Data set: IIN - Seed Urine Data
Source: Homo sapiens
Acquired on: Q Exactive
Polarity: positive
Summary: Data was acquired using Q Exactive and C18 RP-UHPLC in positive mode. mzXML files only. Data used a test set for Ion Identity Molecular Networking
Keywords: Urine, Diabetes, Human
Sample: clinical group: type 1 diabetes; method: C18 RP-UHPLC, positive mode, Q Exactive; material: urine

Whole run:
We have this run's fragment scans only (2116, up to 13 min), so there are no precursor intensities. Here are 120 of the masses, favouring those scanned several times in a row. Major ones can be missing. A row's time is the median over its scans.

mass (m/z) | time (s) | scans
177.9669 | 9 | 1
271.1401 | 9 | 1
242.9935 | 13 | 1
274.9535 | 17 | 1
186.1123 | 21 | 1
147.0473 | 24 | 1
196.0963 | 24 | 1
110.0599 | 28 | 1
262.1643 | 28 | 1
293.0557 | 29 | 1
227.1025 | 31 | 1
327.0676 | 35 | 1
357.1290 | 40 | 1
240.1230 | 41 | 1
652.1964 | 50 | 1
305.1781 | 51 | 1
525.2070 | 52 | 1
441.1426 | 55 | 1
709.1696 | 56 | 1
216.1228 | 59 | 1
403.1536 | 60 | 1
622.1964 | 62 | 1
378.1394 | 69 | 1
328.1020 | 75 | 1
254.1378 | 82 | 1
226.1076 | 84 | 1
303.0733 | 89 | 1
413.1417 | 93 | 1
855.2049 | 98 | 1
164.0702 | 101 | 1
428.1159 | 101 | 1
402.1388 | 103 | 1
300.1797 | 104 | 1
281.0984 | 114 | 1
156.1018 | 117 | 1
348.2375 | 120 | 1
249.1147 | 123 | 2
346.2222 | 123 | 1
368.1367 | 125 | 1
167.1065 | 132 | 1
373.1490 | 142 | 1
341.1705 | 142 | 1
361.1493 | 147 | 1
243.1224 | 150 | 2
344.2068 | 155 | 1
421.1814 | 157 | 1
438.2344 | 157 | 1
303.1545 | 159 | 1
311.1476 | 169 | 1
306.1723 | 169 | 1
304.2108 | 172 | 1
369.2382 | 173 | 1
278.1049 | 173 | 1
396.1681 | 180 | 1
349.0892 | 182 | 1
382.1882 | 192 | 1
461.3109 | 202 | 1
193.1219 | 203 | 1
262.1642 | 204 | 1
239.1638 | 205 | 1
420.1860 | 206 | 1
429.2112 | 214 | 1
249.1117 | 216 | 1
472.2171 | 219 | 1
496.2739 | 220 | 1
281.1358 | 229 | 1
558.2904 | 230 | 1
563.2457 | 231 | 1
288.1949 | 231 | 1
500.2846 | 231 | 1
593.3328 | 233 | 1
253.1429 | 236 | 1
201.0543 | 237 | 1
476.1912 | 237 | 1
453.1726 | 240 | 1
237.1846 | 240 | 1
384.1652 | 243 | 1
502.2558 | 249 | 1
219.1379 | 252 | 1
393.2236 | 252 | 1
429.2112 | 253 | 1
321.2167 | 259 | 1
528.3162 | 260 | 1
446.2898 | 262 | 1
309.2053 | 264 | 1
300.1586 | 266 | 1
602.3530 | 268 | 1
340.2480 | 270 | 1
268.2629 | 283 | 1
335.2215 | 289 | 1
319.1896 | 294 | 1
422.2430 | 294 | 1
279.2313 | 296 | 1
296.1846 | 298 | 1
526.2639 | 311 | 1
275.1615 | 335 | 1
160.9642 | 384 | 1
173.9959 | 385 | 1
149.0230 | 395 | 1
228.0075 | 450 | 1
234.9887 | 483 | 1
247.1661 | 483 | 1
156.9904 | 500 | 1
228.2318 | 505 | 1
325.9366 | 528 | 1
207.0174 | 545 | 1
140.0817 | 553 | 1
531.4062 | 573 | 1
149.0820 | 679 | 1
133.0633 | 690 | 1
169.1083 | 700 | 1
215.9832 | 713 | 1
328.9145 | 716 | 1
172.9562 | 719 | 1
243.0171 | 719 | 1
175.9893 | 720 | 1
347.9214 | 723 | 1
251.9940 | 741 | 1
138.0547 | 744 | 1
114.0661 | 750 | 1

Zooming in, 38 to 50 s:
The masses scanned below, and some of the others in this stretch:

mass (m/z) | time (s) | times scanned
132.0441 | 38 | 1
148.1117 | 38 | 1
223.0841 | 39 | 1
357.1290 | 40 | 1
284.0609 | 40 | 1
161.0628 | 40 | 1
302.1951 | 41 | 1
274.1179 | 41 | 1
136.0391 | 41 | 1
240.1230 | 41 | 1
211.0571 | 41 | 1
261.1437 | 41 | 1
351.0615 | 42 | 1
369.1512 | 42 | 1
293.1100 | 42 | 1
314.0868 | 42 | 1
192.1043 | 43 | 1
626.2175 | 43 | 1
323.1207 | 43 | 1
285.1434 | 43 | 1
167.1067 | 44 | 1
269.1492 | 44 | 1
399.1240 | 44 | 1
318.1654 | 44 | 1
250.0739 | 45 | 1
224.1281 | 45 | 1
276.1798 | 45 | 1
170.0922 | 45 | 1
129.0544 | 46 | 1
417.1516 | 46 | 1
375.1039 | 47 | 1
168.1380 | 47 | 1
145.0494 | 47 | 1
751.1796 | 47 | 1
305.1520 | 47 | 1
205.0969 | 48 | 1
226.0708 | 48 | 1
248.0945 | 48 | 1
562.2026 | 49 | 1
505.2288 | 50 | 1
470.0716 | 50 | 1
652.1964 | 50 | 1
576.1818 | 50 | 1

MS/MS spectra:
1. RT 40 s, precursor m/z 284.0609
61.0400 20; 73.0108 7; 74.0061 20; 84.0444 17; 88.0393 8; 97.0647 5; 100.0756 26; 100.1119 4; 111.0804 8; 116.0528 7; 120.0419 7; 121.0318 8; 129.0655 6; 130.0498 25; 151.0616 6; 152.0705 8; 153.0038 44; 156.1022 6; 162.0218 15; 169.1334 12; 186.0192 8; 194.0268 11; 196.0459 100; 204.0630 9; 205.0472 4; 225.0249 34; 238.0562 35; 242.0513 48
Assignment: C9H18NO5S2+; most likely C9H17NO5S2 as [M+H]+. No structure assigned. Confidence 0.98. Likely class: Carboxylic acids and derivatives.
Possible structures for C9H17NO5S2 [M+H]+ (probability):
- CC(=O)NC(CSCCCS(C)(=O)=O)C(=O)O (in silico) (0.13)
- 2-acetamido-3-(2-ethylsulfonylethylsulfanyl)propanoic acid, CCS(=O)(=O)CCSCC(NC(C)=O)C(=O)O (0.06)
- something else (0.81)
Peaks:
- 242.0513 C7H16NO4S2+ (loss of C2H2O)
- 238.0562 C8H16NO3S2+ (loss of CH2O2)
- 225.0249 C7H13O4S2+ (loss of C2H5NO)
- 196.0459 C6H14NO2S2+ (loss of C3H4O3)
- 194.0268 C9H8NO2S+
- 162.0218 C5H8NO3S+
- 156.1022 C8H14NO2+
- 153.0038 C4H9O2S2+
- 152.0705 C8H10NO2+
- 151.0616 C6H15S2+
- 130.0498 C5H8NO3+
- 121.0318 C4H9O2S+
- 116.0528 C5H10NS+
- 111.0804 C7H11O+
- 100.1119 C6H14N+
- 100.0756 C5H10NO+
- 97.0647 C6H9O+
- 88.0393 C3H6NO2+
- 84.0444 C4H6NO+
- 74.0061 C2H4NS+
- 73.0108 C3H5S+

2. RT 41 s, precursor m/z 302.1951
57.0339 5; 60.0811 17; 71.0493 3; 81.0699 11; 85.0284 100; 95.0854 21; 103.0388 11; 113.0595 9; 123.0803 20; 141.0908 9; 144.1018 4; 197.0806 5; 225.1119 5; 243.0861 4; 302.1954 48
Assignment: CAR 8:1;O, C15H27NO5, [M+H]+; acylcarnitine by its class-specific fragments.
Peaks:
- 302.1954 C15H28NO5+ (precursor)
- 225.1119 C12H17O4+
- 144.1018 C7H14NO2+
- 141.0908 C8H13O2+
- 123.0803 C8H11O+
- 113.0595 C6H9O2+
- 103.0388 C4H7O3+
- 95.0854 C7H11+
- 85.0284 C4H5O2+
- 81.0699 C6H9+
- 60.0811 C3H10N+
- 57.0339 C3H5O+

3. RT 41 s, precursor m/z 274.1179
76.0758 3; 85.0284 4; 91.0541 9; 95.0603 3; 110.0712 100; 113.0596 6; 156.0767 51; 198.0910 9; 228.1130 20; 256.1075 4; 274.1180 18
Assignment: [M+H]+ of C14H15N3O3; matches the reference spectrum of O=C(Cc1ccccc1)NC(Cc1cnc[nH]1)C(=O)O.
Peaks:
- 274.1180 C14H16N3O3+ (precursor)
- 256.1075 C14H14N3O2+ (loss of H2O)
- 228.1130 C13H14N3O+ (loss of CH2O2)
- 156.0767 C6H10N3O2+
- 110.0712 C5H8N3+ histidine immonium
- 95.0603 C5H7N2+
- 91.0541 C7H7+ benzyl/tropylium

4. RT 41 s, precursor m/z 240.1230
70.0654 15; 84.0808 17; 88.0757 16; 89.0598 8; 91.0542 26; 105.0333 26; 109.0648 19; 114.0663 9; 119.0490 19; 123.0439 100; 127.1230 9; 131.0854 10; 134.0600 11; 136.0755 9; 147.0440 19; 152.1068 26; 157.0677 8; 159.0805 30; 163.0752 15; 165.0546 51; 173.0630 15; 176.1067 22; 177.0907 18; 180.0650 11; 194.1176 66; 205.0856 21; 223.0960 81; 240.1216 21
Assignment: The ion is C12H18NO4+. Confidence 1.00.
Peaks:
- 240.1216 C12H18NO4+ (precursor)
- 223.0960 C12H15O4+ (loss of NH3)
- 205.0856 C12H13O3+ (loss of H2O + NH3)
- 194.1176 C11H16NO2+ (loss of CH2O2)
- 180.0650 C9H10NO3+ (loss of C3H8O)
- 177.0907 C11H13O2+ (loss of CH5NO2)
- 176.1067 C11H14NO+ (loss of CH2O2 + H2O)
- 165.0546 C9H9O3+ (loss of C3H9NO)
- 163.0752 C10H11O2+ (loss of C2H7NO2)
- 159.0805 C11H11O+
- 152.1068 C9H14NO+ (loss of C3H4O3)
- 147.0440 C9H7O2+
- 136.0755 C8H10NO+
- 134.0600 C8H8NO+
- 131.0854 C10H11+
- 123.0439 C7H7O2+
- 119.0490 C8H7O+
- 109.0648 C7H9O+
- 105.0333 C7H5O+
- 91.0542 C7H7+
- 89.0598 C4H9O2+
- 88.0757 C4H10NO+
- 84.0808 C5H10N+
- 70.0654 C4H8N+

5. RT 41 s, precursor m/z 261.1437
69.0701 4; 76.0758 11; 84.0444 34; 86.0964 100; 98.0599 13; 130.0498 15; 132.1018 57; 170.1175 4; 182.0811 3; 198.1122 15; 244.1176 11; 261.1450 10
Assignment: Putatively gamma-Glutamylleucine (C11H20N2O5, [M+H]+): CC(C)CC(NC(=O)CCC(N)C(=O)O)C(=O)O A positional isomer or stereoisomer could give the same spectrum.
Peaks:
- 261.1450 C11H21N2O5+ (precursor)
- 244.1176 C11H18NO5+ (loss of NH3)
- 198.1122 C10H16NO3+ (loss of CH5NO2)
- 170.1175 C9H16NO2+ (loss of C2H5NO3)
- 132.1018 C6H14NO2+
- 130.0498 C5H8NO3+
- 86.0964 C5H12N+
- 84.0444 C4H6NO+

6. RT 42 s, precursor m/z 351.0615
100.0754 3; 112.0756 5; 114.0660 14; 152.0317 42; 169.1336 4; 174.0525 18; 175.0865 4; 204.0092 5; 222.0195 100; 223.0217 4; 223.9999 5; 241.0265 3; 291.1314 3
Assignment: Losses from the precursor: C5H7NO3 to 222.0195. By mass alone: 114.0660 C4H8N3O+. Formula candidates: C10H17N4O6P2+, score 0.10.

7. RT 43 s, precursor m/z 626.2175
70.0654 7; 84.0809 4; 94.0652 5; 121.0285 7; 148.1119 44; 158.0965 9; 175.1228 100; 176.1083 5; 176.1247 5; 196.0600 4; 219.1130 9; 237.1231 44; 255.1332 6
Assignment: By mass alone: 158.0965 C11H12N+, 148.1119 C10H14N+, 94.0652 C6H8N+, 70.0654 C4H8N+.

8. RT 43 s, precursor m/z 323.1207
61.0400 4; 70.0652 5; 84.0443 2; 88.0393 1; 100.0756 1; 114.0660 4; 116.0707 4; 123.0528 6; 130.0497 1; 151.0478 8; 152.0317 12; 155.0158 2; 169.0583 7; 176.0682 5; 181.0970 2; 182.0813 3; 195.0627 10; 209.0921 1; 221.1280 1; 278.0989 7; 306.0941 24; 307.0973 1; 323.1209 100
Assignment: C13H20N2NaO6+; most likely C13H20N2O6 as [M+Na]+. No structure assigned. Confidence 0.97. Likely class: Carboxylic acids and derivatives.
Peaks:
- 323.1209 C13H20N2NaO6+ (precursor)
- 306.0941 C13H17NNaO6+ (loss of NH3)
- 278.0989 C12H17NNaO5+ (loss of CH3NO)
- 209.0921 C10H13N2O3+
- 195.0627 C8H12NaO4+
- 182.0813 C9H12NO3+
- 181.0970 C9H13N2O2+
- 176.0682 C8H11NNaO2+
- 169.0583 C5H10N2NaO3+
- 152.0317 C5H7NNaO3+
- 151.0478 C5H8N2NaO2+
- 123.0528 C4H8N2NaO+
- 116.0707 C5H10NO2+
- 88.0393 C3H6NO2+
- 84.0443 C4H6NO+
- 70.0652 C4H8N+

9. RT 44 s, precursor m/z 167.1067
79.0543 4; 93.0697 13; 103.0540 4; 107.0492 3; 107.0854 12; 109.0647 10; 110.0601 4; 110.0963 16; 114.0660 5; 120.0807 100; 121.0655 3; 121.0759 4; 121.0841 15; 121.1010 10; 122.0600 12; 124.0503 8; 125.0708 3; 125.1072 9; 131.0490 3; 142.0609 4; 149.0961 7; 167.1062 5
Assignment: Losses from the precursor: CH2O2 to 121.1010, C2H4O2 to 107.0854. By mass alone: 149.0961 C10H13O+, 125.1072 C7H13N2+, 124.0503 C5H6N3O+, 122.0600 C7H8NO+, 121.1010 C9H13+, 120.0807 C8H10N+, 110.0963 C7H12N+, 109.0647 C7H9O+, 107.0854 C8H11+, 93.0697 C7H9+.

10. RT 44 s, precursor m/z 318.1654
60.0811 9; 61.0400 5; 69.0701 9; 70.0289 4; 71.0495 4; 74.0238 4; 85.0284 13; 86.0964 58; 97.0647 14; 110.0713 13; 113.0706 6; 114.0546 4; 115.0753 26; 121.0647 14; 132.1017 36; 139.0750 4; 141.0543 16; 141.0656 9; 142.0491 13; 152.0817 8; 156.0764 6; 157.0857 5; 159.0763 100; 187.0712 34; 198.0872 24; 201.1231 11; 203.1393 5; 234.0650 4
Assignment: Comes out with scan 8, and the two masses fit one molecule, C13H20N2O6, as [M+Na]+ there and [M+NH4]+ here. The ion is then C13H24N3O6+.
Peaks:
- 203.1393 C9H19N2O3+
- 201.1231 C9H17N2O3+
- 198.0872 C8H12N3O3+
- 187.0712 C7H11N2O4+
- 159.0763 C6H11N2O3+
- 157.0857 C8H13O3+
- 156.0764 C6H10N3O2+
- 152.0817 C7H10N3O+
- 142.0491 C6H8NO3+
- 141.0656 C6H9N2O2+
- 141.0543 C7H9O3+
- 139.0750 C8H11O2+
- 132.1017 C6H14NO2+
- 121.0647 C8H9O+
- 115.0753 C6H11O2+
- 113.0706 C5H9N2O+
- 110.0713 C5H8N3+
- 97.0647 C6H9O+
- 86.0964 C5H12N+
- 85.0284 C4H5O2+
- 74.0238 C2H4NO2+
- 71.0495 C4H7O+
- 70.0289 C3H4NO+
- 69.0701 C5H9+
- 60.0811 C3H10N+

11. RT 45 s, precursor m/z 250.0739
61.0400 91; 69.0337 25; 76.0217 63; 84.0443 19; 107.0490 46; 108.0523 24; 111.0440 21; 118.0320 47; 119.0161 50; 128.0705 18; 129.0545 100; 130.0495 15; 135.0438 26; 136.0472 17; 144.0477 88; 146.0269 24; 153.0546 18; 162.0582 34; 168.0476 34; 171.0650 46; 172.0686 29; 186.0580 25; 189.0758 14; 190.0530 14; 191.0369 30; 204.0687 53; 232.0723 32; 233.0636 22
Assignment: C9H16NO5S+; most likely C9H15NO5S as [M+H]+. No structure assigned. Confidence 0.95. Likely class: Carboxylic acids and derivatives.
Possible structures for C9H15NO5S [M+H]+ (probability):
- CC(=O)NC(CSCC(C)C(=O)O)C(=O)O (0.15)
- 3-[(2R)-2-acetamido-2-carboxyethyl]sulfanylbutanoic acid, CC(=O)NC(CSC(C)CC(=O)O)C(=O)O (0.10)
- something else (0.75)
Peaks:
- 204.0687 C8H14NO3S+ (loss of CH2O2)
- 191.0369 C7H11O4S+ (loss of C2H5NO)
- 190.0530 C7H12NO3S+ (loss of C2H4O2)
- 189.0758 C8H13O5+ (loss of CH3NS)
- 186.0580 C8H12NO2S+ (loss of CH2O2 + H2O)
- 171.0650 C8H11O4+ (loss of CH5NOS)
- 168.0476 C8H10NOS+
- 162.0582 C6H12NO2S+ (loss of C3H4O3)
- 153.0546 C8H9O3+
- 146.0269 C5H8NO2S+
- 144.0477 C6H10NOS+
- 135.0438 C8H7O2+
- 130.0495 C5H8NO3+
- 129.0545 C6H9O3+
- 128.0705 C6H10NO2+
- 119.0161 C4H7O2S+
- 118.0320 C4H8NOS+
- 111.0440 C6H7O2+
- 107.0490 C7H7O+
- 84.0443 C4H6NO+
- 76.0217 C2H6NS+
- 69.0337 C4H5O+

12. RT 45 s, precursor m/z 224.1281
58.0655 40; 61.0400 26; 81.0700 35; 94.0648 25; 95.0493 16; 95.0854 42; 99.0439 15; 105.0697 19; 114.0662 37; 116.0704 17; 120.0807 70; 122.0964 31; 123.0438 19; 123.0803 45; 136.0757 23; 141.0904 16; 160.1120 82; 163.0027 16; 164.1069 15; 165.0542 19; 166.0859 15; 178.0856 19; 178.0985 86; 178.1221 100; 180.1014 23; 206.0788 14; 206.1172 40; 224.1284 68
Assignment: The ion is C12H18NO3+. Confidence 0.99.
Peaks:
- 224.1284 C12H18NO3+ (precursor)
- 206.1172 C12H16NO2+ (loss of H2O)
- 178.1221 C11H16NO+ (loss of CH2O2)
- 178.0985 C11H14O2+•
- 178.0856 C10H12NO2+ (loss of C2H6O)
- 166.0859 C9H12NO2+ (loss of C3H6O)
- 165.0542 C9H9O3+ (loss of C3H9N)
- 164.1069 C10H14NO+ (loss of C2H4O2)
- 160.1120 C11H14N+ (loss of CH2O2 + H2O)
- 141.0904 C8H13O2+ (loss of C4H5NO)
- 136.0757 C8H10NO+ (loss of C4H8O2)
- 123.0803 C8H11O+
- 123.0438 C7H7O2+
- 122.0964 C8H12N+
- 120.0807 C8H10N+
- 116.0704 C5H10NO2+
- 105.0697 C8H9+
- 99.0439 C5H7O2+
- 95.0854 C7H11+
- 95.0493 C6H7O+
- 94.0648 C6H8N+
- 81.0700 C6H9+
- 58.0655 C3H8N+

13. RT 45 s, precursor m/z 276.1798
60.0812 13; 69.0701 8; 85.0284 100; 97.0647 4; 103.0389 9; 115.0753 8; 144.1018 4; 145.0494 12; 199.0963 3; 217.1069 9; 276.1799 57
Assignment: Level 3: CAR 6:0;O | C13H25NO5 | [M+H]+.
Peaks:
- 276.1799 C13H26NO5+ (precursor)
- 217.1069 C10H17O5+ (loss of C3H9N)
- 145.0494 C6H9O4+
- 115.0753 C6H11O2+
- 103.0389 C4H7O3+
- 97.0647 C6H9O+
- 85.0284 C4H5O2+
- 69.0701 C5H9+
- 60.0812 C3H10N+

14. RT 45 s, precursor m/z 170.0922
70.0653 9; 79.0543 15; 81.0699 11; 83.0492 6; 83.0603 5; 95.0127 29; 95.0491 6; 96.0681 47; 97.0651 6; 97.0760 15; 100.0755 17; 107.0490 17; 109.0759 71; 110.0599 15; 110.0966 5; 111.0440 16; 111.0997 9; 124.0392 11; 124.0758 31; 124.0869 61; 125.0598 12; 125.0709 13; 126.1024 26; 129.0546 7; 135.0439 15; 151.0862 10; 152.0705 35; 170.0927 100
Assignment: C7H12N3O2+; most likely C7H11N3O2 as [M+H]+. No structure assigned. Confidence 0.96.
Possible structures for C7H11N3O2 [M+H]+ (probability):
- 3-methylhistidine, Cn1cncc1CC(N)C(=O)O (0.43)
- 1-Methyl-L-histidine, Cn1cnc(CC(N)C(=O)O)c1 (0.11)
- something else (0.46)
Peaks:
- 170.0927 C7H12N3O2+ (precursor)
- 126.1024 C6H12N3+ (loss of CO2)
- 125.0709 C6H9N2O+ (loss of CH3NO)
- 124.0869 C6H10N3+ (loss of CH2O2)
- 124.0392 C6H6NO2+ (loss of CH6N2)
- 111.0440 C6H7O2+ (loss of CH5N3)
- 110.0599 C6H8NO+ (loss of CH4N2O)
- 109.0759 C6H9N2+ (loss of CH3NO2)
- 100.0755 C5H10NO+ (loss of C2H2N2O)
- 97.0760 C5H9N2+ (loss of C2H3NO2)
- 97.0651 C6H9O+ (loss of CH3N3O)
- 95.0491 C6H7O+ (loss of CH5N3O)
- 95.0127 C5H3O2+ (loss of C2H9N3)
- 83.0603 C4H7N2+ (loss of C3H5NO2)
- 83.0492 C5H7O+ (loss of C2H5N3O)
- 81.0699 C6H9+ (loss of CH3N3O2)
- 79.0543 C6H7+ (loss of CH5N3O2)
- 70.0653 C4H8N+

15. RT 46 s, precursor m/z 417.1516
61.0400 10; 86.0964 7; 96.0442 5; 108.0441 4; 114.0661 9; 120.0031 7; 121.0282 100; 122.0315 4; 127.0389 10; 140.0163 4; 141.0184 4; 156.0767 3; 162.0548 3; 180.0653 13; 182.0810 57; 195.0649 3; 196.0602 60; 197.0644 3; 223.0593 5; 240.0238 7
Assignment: By mass alone: 127.0389 C6H7O3+, 114.0661 C4H8N3O+, 86.0964 C5H12N+. Formula candidates: C18H21N6O6+, score 0.24.

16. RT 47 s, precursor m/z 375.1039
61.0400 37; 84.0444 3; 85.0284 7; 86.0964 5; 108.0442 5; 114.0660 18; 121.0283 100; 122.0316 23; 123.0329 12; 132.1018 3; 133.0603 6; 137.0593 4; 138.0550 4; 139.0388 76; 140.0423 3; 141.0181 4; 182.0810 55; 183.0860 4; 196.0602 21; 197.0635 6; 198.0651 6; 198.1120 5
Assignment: By mass alone: 114.0660 C4H8N3O+, 85.0284 C4H5O2+. Formula candidates: C15H15N6O6+, score 0.32.

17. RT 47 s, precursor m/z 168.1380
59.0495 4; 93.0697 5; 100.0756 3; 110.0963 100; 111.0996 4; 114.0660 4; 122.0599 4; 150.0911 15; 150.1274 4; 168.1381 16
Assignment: C10H18NO+; most likely C10H17NO as [M+H]+. No structure assigned. Confidence 0.83.
Peaks:
- 168.1381 C10H18NO+ (precursor)
- 150.1274 C10H16N+ (loss of H2O)
- 110.0963 C7H12N+ (loss of C3H6O)
- 93.0697 C7H9+ (loss of C3H9NO)
- 59.0495 C3H7O+

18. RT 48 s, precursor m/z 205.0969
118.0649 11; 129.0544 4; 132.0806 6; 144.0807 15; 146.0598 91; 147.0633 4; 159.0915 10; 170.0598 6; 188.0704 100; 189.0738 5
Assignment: Putatively Tryptophan (C11H12N2O2, [M+H]+): NC(Cc1c[nH]c2ccccc12)C(=O)O Alternative with the same formula: O=C(O)CNCc1c[nH]c2ccccc12.
Peaks:
- 188.0704 C11H10NO2+ (loss of NH3)
- 170.0598 C11H8NO+ (loss of H2O + NH3)
- 159.0915 C10H11N2+ (loss of CH2O2)
- 146.0598 C9H8NO+ (loss of C2H5NO)
- 144.0807 C10H10N+ (loss of CH3NO2)
- 132.0806 C9H10N+ (loss of C2H3NO2)
- 118.0649 C8H8N+ (loss of C3H5NO2)

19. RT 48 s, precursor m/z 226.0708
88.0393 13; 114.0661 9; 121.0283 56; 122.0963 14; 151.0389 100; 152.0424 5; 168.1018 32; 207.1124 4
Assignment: C10H12NO5+; most likely C10H11NO5 as [M+H]+. No structure assigned. Confidence 0.81. Likely class: Carboxylic acids and derivatives.
Possible structures for C10H11NO5 [M+H]+ (probability):
- 3-Methoxy-4-hydroxyhippuric acid, COc1cc(C(=O)NCC(=O)O)ccc1O (0.15)
- COc1ccc(C(=O)NCC(=O)O)cc1O (0.05)
- COc1c(O)cccc1C(=O)NCC(=O)O (in silico) (0.03)
- something else (0.77)
Peaks:
- 151.0389 C8H7O3+ (loss of C2H5NO2)
- 121.0283 C7H5O2+
- 88.0393 C3H6NO2+

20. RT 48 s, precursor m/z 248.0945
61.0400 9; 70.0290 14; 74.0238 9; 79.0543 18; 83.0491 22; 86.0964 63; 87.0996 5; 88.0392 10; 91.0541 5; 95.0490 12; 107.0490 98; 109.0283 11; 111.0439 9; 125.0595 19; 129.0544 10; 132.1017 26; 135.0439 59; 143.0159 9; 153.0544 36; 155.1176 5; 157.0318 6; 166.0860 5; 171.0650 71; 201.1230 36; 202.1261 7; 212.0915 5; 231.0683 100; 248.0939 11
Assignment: The ion is C10H18NO4S+. Confidence 0.97.
Peaks:
- 248.0939 C10H18NO4S+ (precursor)
- 231.0683 C10H15O4S+ (loss of NH3)
- 212.0915 C10H14NO4+
- 171.0650 C8H11O4+ (loss of C2H7NS)
- 166.0860 C9H12NO2+
- 157.0318 C7H9O2S+ (loss of C3H9NO2)
- 153.0544 C8H9O3+
- 143.0159 C6H7O2S+
- 135.0439 C8H7O2+
- 129.0544 C6H9O3+
- 125.0595 C7H9O2+
- 111.0439 C6H7O2+
- 109.0283 C6H5O2+
- 107.0490 C7H7O+
- 95.0490 C6H7O+
- 91.0541 C7H7+
- 83.0491 C5H7O+
- 79.0543 C6H7+

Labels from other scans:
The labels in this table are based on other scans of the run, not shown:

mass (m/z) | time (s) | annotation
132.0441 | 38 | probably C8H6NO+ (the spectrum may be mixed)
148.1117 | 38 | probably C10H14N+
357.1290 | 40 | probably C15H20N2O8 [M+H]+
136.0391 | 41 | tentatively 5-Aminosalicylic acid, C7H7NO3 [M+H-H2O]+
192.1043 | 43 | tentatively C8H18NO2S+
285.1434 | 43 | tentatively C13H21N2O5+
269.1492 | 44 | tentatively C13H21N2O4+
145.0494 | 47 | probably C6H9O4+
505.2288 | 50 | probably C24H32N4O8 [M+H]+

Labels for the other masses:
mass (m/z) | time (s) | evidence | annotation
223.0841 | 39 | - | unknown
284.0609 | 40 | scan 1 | probably C9H17NO5S2 [M+H]+
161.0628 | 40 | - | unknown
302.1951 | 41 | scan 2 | CAR 8:1;O, C15H27NO5 [M+H]+
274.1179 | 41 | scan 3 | putatively O=C(Cc1ccccc1)NC(Cc1cnc[nH]1)C(=O)O, C14H15N3O3 [M+H]+
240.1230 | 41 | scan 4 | C12H18NO4+
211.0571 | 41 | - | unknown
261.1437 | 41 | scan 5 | putatively gamma-Glutamylleucine or an isomer, C11H20N2O5 [M+H]+
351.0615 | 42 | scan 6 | unknown
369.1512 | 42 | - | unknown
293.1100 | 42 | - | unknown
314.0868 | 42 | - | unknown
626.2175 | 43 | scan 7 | unknown
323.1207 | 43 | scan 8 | probably C13H20N2O6 [M+Na]+
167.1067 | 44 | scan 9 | unknown
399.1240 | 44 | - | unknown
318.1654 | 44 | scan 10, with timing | probably [M+NH4]+ of the molecule that gives 323.1207 (C13H20N2O6)
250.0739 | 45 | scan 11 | probably C9H15NO5S [M+H]+
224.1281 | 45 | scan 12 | C12H18NO3+
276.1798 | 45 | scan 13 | CAR 6:0;O, C13H25NO5 [M+H]+
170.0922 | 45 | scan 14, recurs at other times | probably C7H11N3O2 [M+H]+ (perhaps background, or a peak's tail)
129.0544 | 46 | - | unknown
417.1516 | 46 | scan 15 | unknown
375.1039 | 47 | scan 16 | unknown
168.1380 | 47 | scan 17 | probably C10H17NO [M+H]+
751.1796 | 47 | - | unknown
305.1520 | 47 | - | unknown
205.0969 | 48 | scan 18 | putatively Tryptophan or an isomer, C11H12N2O2 [M+H]+
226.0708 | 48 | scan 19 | probably C10H11NO5 [M+H]+
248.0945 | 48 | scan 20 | C10H18NO4S+
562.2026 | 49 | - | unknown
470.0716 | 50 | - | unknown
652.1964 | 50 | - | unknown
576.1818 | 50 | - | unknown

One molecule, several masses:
- At 43 s, 2 masses probably come from one molecule, C13H20N2O6: 323.1207 [M+Na]+ and 318.1654 [M+NH4]+.